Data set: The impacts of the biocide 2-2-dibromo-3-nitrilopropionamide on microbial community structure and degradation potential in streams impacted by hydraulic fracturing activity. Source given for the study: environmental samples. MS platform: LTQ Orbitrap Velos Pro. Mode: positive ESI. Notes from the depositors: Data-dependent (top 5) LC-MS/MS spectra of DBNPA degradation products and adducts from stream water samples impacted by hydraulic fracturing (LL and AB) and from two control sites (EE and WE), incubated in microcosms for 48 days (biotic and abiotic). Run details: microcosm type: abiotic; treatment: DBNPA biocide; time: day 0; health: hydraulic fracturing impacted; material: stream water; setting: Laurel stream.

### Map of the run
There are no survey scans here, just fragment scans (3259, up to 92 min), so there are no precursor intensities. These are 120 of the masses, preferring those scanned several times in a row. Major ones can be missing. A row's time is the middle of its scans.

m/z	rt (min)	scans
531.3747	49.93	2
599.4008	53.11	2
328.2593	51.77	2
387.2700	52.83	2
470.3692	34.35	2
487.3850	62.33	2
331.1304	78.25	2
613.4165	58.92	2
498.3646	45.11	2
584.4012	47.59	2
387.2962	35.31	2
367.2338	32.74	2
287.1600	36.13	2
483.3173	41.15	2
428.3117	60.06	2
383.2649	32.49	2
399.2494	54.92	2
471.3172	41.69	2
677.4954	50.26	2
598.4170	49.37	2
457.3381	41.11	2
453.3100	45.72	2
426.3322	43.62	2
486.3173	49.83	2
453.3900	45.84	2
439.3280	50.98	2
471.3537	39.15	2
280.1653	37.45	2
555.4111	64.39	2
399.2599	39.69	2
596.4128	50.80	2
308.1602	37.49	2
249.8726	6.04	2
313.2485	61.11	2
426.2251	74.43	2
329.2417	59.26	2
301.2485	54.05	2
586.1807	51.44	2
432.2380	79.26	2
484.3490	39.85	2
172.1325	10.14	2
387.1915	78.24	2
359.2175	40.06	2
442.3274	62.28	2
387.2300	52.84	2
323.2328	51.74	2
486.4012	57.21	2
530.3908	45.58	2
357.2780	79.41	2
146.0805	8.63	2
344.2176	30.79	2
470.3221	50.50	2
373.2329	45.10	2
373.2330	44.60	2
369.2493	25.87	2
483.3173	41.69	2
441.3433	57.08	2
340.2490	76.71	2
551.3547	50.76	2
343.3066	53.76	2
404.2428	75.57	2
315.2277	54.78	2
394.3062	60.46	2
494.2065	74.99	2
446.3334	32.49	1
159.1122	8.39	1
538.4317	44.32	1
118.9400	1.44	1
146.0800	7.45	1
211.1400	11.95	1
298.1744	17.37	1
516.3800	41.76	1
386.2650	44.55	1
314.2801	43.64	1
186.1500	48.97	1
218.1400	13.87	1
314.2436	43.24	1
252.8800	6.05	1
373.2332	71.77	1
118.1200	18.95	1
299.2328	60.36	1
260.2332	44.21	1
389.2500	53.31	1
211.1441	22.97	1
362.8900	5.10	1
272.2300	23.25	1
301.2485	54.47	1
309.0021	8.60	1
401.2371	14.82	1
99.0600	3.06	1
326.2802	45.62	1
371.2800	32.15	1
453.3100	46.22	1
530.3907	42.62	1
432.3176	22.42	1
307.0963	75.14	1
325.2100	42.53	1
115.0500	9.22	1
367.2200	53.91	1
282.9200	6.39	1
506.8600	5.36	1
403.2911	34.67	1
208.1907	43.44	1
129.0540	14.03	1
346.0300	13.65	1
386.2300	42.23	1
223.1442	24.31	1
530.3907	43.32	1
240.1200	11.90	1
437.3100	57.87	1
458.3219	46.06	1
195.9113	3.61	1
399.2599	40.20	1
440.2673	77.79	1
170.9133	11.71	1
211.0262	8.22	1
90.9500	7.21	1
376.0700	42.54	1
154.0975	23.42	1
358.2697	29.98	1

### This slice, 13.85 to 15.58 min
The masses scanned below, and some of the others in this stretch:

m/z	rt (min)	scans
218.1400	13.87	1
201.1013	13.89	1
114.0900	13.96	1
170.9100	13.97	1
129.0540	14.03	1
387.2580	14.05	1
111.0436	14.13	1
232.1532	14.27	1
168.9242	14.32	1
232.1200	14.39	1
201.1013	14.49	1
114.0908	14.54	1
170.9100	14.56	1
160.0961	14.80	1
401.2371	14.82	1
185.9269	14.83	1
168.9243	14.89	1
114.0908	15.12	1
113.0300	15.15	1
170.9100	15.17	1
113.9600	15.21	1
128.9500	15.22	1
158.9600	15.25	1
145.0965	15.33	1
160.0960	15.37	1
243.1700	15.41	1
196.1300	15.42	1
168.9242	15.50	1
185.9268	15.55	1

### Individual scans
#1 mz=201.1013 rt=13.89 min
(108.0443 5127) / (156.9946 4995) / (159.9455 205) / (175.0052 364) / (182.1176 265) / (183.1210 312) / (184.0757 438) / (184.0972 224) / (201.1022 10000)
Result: [M+H]+ of C12H12N2O; a weak lead is 4,4`-Oxydianiline, Nc1ccc(Oc2ccc(N)cc2)cc1 or something close to it. (p = 0.61). Likely class: Benzene and substituted derivatives.
Peak assignments: 108.0443 C6H6NO+ (loss of C6H7N); 184.0757 C12H10NO+ (loss of NH3); 201.1022 C12H13N2O+ precursor
Possible structures for C12H12N2O [M+H]+ (probability): 0.22 4,4`-Oxydianiline, Nc1ccc(Oc2ccc(N)cc2)cc1; 0.78 other

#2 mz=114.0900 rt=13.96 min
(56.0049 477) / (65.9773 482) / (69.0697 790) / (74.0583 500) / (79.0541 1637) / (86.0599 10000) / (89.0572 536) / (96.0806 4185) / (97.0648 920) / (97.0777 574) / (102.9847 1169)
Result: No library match. No confident formula. Losses from the precursor: H2O to 96.0806, C2H4 to 86.0599, H2O + NH3 to 79.0541. By mass alone: 96.0806 C6H10N+, 86.0599 C4H8NO+, 69.0697 C5H9+.

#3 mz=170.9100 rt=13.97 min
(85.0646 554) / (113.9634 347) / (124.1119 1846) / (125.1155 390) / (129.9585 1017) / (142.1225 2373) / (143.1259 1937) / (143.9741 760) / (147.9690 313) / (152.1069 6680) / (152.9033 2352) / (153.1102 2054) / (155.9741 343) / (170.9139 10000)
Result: Likely inorganic or metal-containing ion. This scan alone may not settle the call. (p = 0.78)

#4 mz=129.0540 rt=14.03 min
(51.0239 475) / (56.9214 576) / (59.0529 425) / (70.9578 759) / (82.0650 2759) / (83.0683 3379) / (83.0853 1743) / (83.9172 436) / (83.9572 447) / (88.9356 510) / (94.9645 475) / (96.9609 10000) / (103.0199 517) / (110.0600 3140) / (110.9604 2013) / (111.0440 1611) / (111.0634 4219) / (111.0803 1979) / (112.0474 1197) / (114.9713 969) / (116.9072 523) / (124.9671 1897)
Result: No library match. No confident formula. Losses from the precursor: H2O to 111.0440.

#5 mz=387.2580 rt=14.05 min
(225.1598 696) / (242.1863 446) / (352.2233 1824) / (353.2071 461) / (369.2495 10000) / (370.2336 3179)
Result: Best ion formula, uncertain: C18H35N4O5+. (p = 0.57).
Peak assignments: 225.1598 C12H21N2O2+ (loss of C6H14N2O3); 242.1863 C12H24N3O2+ (loss of C6H11NO3); 352.2233 C18H30N3O4+ (loss of H2O + NH3); 369.2495 C18H33N4O4+ (loss of H2O); 370.2336 C18H32N3O5+ (loss of NH3)

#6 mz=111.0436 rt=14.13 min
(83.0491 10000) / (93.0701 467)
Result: Ion C6H7O2+, likely [M+H]+ of C6H6O2; structure open. (p = 0.95).
Peak assignments: 83.0491 C5H7O+ (loss of CO)
Possible structures for C6H6O2 [M+H]+ (probability): 0.25 5-Methylfurfural, Cc1ccc(C=O)o1; 0.75 other

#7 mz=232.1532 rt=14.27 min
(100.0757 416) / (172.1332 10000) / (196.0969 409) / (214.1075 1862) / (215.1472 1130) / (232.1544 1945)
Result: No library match. Ranked ion formulas (unconfirmed): C11H22NO4+ 0.18. Losses from the precursor: C2H4O2 to 172.1332.

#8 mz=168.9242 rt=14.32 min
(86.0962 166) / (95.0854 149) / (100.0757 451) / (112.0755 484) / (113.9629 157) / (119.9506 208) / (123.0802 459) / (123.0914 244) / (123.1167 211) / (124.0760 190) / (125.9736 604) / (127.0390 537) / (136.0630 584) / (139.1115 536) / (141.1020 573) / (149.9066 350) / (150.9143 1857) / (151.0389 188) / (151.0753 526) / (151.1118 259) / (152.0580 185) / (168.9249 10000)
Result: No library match. No confident formula. Losses from the precursor: H2O to 150.9143.

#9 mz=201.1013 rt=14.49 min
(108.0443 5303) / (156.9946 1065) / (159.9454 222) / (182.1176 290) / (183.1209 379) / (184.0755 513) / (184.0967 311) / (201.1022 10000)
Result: [M+H]+ of C12H12N2O; a weak lead is 4,4`-Oxydianiline, Nc1ccc(Oc2ccc(N)cc2)cc1 or something close to it. (p = 0.59). Likely class: Benzene and substituted derivatives.
Peak assignments: 108.0443 C6H6NO+ (loss of C6H7N); 184.0755 C12H10NO+ (loss of NH3); 201.1022 C12H13N2O+ precursor
Possible structures for C12H12N2O [M+H]+ (probability): 0.22 4,4`-Oxydianiline, Nc1ccc(Oc2ccc(N)cc2)cc1; 0.78 other

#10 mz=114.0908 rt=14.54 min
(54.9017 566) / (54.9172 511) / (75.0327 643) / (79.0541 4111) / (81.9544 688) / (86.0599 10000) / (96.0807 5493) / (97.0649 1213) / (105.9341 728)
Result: The ion is C6H12NO+. (p = 1.00).
Peak assignments: 79.0541 C6H7+ (loss of H2O + NH3); 86.0599 C4H8NO+ (loss of C2H4); 96.0807 C6H10N+ (loss of H2O); 97.0649 C6H9O+ (loss of NH3)

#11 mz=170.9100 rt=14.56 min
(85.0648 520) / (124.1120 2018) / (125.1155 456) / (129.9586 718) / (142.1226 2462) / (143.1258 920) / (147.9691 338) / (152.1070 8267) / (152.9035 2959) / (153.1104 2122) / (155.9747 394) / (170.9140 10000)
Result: Likely inorganic or metal-containing ion. This scan alone may not settle the call. (p = 0.78)

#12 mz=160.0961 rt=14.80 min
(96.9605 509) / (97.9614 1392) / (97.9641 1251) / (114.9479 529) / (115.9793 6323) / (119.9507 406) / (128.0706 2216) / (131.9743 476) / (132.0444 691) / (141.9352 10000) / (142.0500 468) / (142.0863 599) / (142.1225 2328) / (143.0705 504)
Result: Best ion formula, uncertain: C7H14NO3+. Much of the strong signal is not assigned to this ion.

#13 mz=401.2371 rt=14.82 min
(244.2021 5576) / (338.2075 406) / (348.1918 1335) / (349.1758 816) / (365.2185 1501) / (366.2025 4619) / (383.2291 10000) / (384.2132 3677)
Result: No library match. Ranked ion formulas (unconfirmed): C18H33N4O6+ 0.65. The first would be C18H32N4O6 as [M+H]+. If C18H33N4O6+: fragment formulas: 384.2132 C18H30N3O6+, 383.2291 C18H31N4O5+, 366.2025 C18H28N3O5+, 365.2185 C18H29N4O4+, 348.1918 C18H26N3O4+, 338.2075 C17H28N3O4+, 244.2021 C12H26N3O2+.

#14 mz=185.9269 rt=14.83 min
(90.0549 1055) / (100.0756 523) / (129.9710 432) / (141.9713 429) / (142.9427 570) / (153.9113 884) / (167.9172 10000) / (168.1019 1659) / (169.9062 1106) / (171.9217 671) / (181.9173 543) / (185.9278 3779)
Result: Likely inorganic or metal-containing ion. (p = 0.80)

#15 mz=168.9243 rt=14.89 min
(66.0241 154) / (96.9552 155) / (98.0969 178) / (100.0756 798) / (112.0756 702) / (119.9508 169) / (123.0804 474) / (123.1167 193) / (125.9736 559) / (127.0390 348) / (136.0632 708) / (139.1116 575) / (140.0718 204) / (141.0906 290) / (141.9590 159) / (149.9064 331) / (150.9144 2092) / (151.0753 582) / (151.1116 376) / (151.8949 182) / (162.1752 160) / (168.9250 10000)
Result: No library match. No confident formula. Losses from the precursor: H2O to 150.9144.

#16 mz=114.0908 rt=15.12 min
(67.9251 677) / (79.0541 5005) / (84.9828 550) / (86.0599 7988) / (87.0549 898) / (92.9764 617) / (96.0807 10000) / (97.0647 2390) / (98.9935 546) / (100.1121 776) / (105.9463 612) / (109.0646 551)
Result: The ion is C6H12NO+. (p = 1.00).
Peak assignments: 79.0541 C6H7+ (loss of H2O + NH3); 86.0599 C4H8NO+ (loss of C2H4); 96.0807 C6H10N+ (loss of H2O); 97.0647 C6H9O+ (loss of NH3)

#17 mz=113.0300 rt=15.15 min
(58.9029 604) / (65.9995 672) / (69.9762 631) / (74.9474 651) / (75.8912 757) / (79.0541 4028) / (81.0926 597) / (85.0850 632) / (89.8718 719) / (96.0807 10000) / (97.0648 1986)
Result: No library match. No confident formula.

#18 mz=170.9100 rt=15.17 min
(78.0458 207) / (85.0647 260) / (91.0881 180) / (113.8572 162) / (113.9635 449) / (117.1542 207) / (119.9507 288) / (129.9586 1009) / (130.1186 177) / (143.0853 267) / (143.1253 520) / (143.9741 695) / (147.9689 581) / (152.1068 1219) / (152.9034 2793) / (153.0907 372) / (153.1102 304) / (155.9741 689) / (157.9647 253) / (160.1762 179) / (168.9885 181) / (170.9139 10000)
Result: Likely inorganic or metal-containing ion. (p = 0.80)

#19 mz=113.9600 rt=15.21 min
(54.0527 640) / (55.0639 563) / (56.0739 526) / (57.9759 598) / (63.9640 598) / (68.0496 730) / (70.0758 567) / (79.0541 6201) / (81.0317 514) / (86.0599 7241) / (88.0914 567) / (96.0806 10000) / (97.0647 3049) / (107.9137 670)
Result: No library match. No confident formula.

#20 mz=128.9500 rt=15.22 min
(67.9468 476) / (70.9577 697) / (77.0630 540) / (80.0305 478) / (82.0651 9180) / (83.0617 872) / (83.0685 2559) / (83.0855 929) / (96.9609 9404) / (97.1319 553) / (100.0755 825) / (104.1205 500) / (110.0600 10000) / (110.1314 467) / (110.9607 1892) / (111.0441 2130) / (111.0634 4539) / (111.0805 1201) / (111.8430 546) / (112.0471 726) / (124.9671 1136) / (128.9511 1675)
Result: Ion C2H3Cl2O2+, likely [M+H]+ of C2H2Cl2O2; structure open. Much of the strong signal is not assigned to this ion.

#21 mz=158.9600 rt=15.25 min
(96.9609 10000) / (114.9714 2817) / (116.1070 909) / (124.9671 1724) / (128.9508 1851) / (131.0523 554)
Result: Likely inorganic or metal-containing ion. (p = 0.80)

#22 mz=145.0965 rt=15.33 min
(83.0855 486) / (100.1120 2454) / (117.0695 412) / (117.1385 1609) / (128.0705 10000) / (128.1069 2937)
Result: Tentatively Adipamide, NC(=O)CCCCC(N)=O (C6H12N2O2, [M+H]+). (p = 0.62).
Peak assignments: 128.0705 C6H10NO2+ (loss of NH3)
Possible structures for C6H12N2O2 [M+H]+ (probability): 0.62 Adipamide, NC(=O)CCCCC(N)=O; 0.38 other

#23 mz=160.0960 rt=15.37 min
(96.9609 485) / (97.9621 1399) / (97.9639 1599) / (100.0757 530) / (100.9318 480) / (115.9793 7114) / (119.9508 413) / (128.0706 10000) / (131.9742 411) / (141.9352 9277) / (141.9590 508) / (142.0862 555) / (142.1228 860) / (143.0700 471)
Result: Best ion formula, uncertain: C7H14NO3+. Much of the strong signal is not assigned to this ion.

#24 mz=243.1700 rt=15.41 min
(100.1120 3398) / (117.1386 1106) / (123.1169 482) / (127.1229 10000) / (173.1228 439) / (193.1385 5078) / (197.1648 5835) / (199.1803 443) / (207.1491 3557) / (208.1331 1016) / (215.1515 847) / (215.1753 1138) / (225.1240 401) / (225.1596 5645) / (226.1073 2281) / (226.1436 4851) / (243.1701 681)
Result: Ion C12H23N2O3+, likely [M+H]+ of C12H22N2O3; structure open. (p = 0.84).
Peak assignments: 100.1120 C6H14N+ (loss of C6H9NO3); 117.1386 C6H17N2+ (loss of C6H6O3); 123.1169 C9H15+ (loss of C3H8N2O3); 127.1229 C7H15N2+ (loss of C5H8O3); 197.1648 C11H21N2O+ (loss of CH2O2); 199.1803 C11H23N2O+ (loss of CO2); 207.1491 C12H19N2O+ (loss of 2 H2O); 208.1331 C12H18NO2+ (loss of H2O + NH3); 215.1753 C11H23N2O2+ (loss of CO); 225.1596 C12H21N2O2+ (loss of H2O); 226.1436 C12H20NO3+ (loss of NH3); 243.1701 C12H23N2O3+ precursor

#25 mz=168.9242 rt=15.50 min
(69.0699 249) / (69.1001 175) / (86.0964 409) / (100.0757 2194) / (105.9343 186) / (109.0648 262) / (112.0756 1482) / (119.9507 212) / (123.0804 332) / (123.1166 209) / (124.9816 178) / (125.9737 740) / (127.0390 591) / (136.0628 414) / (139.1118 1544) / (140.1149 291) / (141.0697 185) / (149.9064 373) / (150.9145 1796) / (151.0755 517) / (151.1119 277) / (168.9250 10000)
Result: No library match. No confident formula. Losses from the precursor: H2O to 150.9145.

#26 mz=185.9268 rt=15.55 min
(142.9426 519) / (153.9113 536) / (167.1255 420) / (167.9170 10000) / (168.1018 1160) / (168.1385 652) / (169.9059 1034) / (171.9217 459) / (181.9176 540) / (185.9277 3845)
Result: Likely inorganic or metal-containing ion. (p = 0.80)

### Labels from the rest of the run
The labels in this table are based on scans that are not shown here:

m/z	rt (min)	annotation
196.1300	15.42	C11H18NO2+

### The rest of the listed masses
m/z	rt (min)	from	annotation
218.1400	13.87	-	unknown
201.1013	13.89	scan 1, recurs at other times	tentatively 4,4`-Oxydianiline or an isomer, C12H12N2O [M+H]+, usually a lab contaminant (perhaps background, or a peak's tail)
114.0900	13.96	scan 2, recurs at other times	unknown (perhaps background, or a peak's tail)
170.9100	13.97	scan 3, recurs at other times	probably an inorganic or metal-containing ion (perhaps background, or a peak's tail)
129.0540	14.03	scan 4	unknown
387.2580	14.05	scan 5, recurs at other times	tentatively C18H35N4O5+ (perhaps background, or a peak's tail)
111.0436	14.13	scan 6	probably C6H6O2 [M+H]+
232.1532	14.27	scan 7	unknown
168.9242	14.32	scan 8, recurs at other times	unknown (perhaps background, or a peak's tail)
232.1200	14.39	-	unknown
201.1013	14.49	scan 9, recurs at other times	tentatively 4,4`-Oxydianiline or an isomer, C12H12N2O [M+H]+, usually a lab contaminant (perhaps background, or a peak's tail)
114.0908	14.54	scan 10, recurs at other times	C6H12NO+ (perhaps background, or a peak's tail)
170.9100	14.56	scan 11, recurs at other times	probably an inorganic or metal-containing ion (perhaps background, or a peak's tail)
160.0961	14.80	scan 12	tentatively C7H14NO3+ (the spectrum may be mixed)
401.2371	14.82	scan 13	unknown
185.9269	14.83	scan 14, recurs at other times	probably an inorganic or metal-containing ion (perhaps background, or a peak's tail)
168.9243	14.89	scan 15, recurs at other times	unknown (perhaps background, or a peak's tail)
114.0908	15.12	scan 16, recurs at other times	C6H12NO+ (perhaps background, or a peak's tail)
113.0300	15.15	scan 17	unknown
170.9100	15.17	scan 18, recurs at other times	probably an inorganic or metal-containing ion (perhaps background, or a peak's tail)
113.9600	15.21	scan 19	unknown
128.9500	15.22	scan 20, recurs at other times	probably C2H2Cl2O2 [M+H]+ (the spectrum may be mixed) (perhaps background, or a peak's tail)
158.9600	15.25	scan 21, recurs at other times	probably an inorganic or metal-containing ion (perhaps background, or a peak's tail)
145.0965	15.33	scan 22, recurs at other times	tentatively Adipamide, C6H12N2O2 [M+H]+ (perhaps background, or a peak's tail)
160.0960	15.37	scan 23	tentatively C7H14NO3+ (the spectrum may be mixed)
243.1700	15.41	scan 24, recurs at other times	probably C12H22N2O3 [M+H]+ (perhaps background, or a peak's tail)
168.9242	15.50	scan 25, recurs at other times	unknown (perhaps background, or a peak's tail)
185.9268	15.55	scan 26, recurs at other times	probably an inorganic or metal-containing ion (perhaps background, or a peak's tail)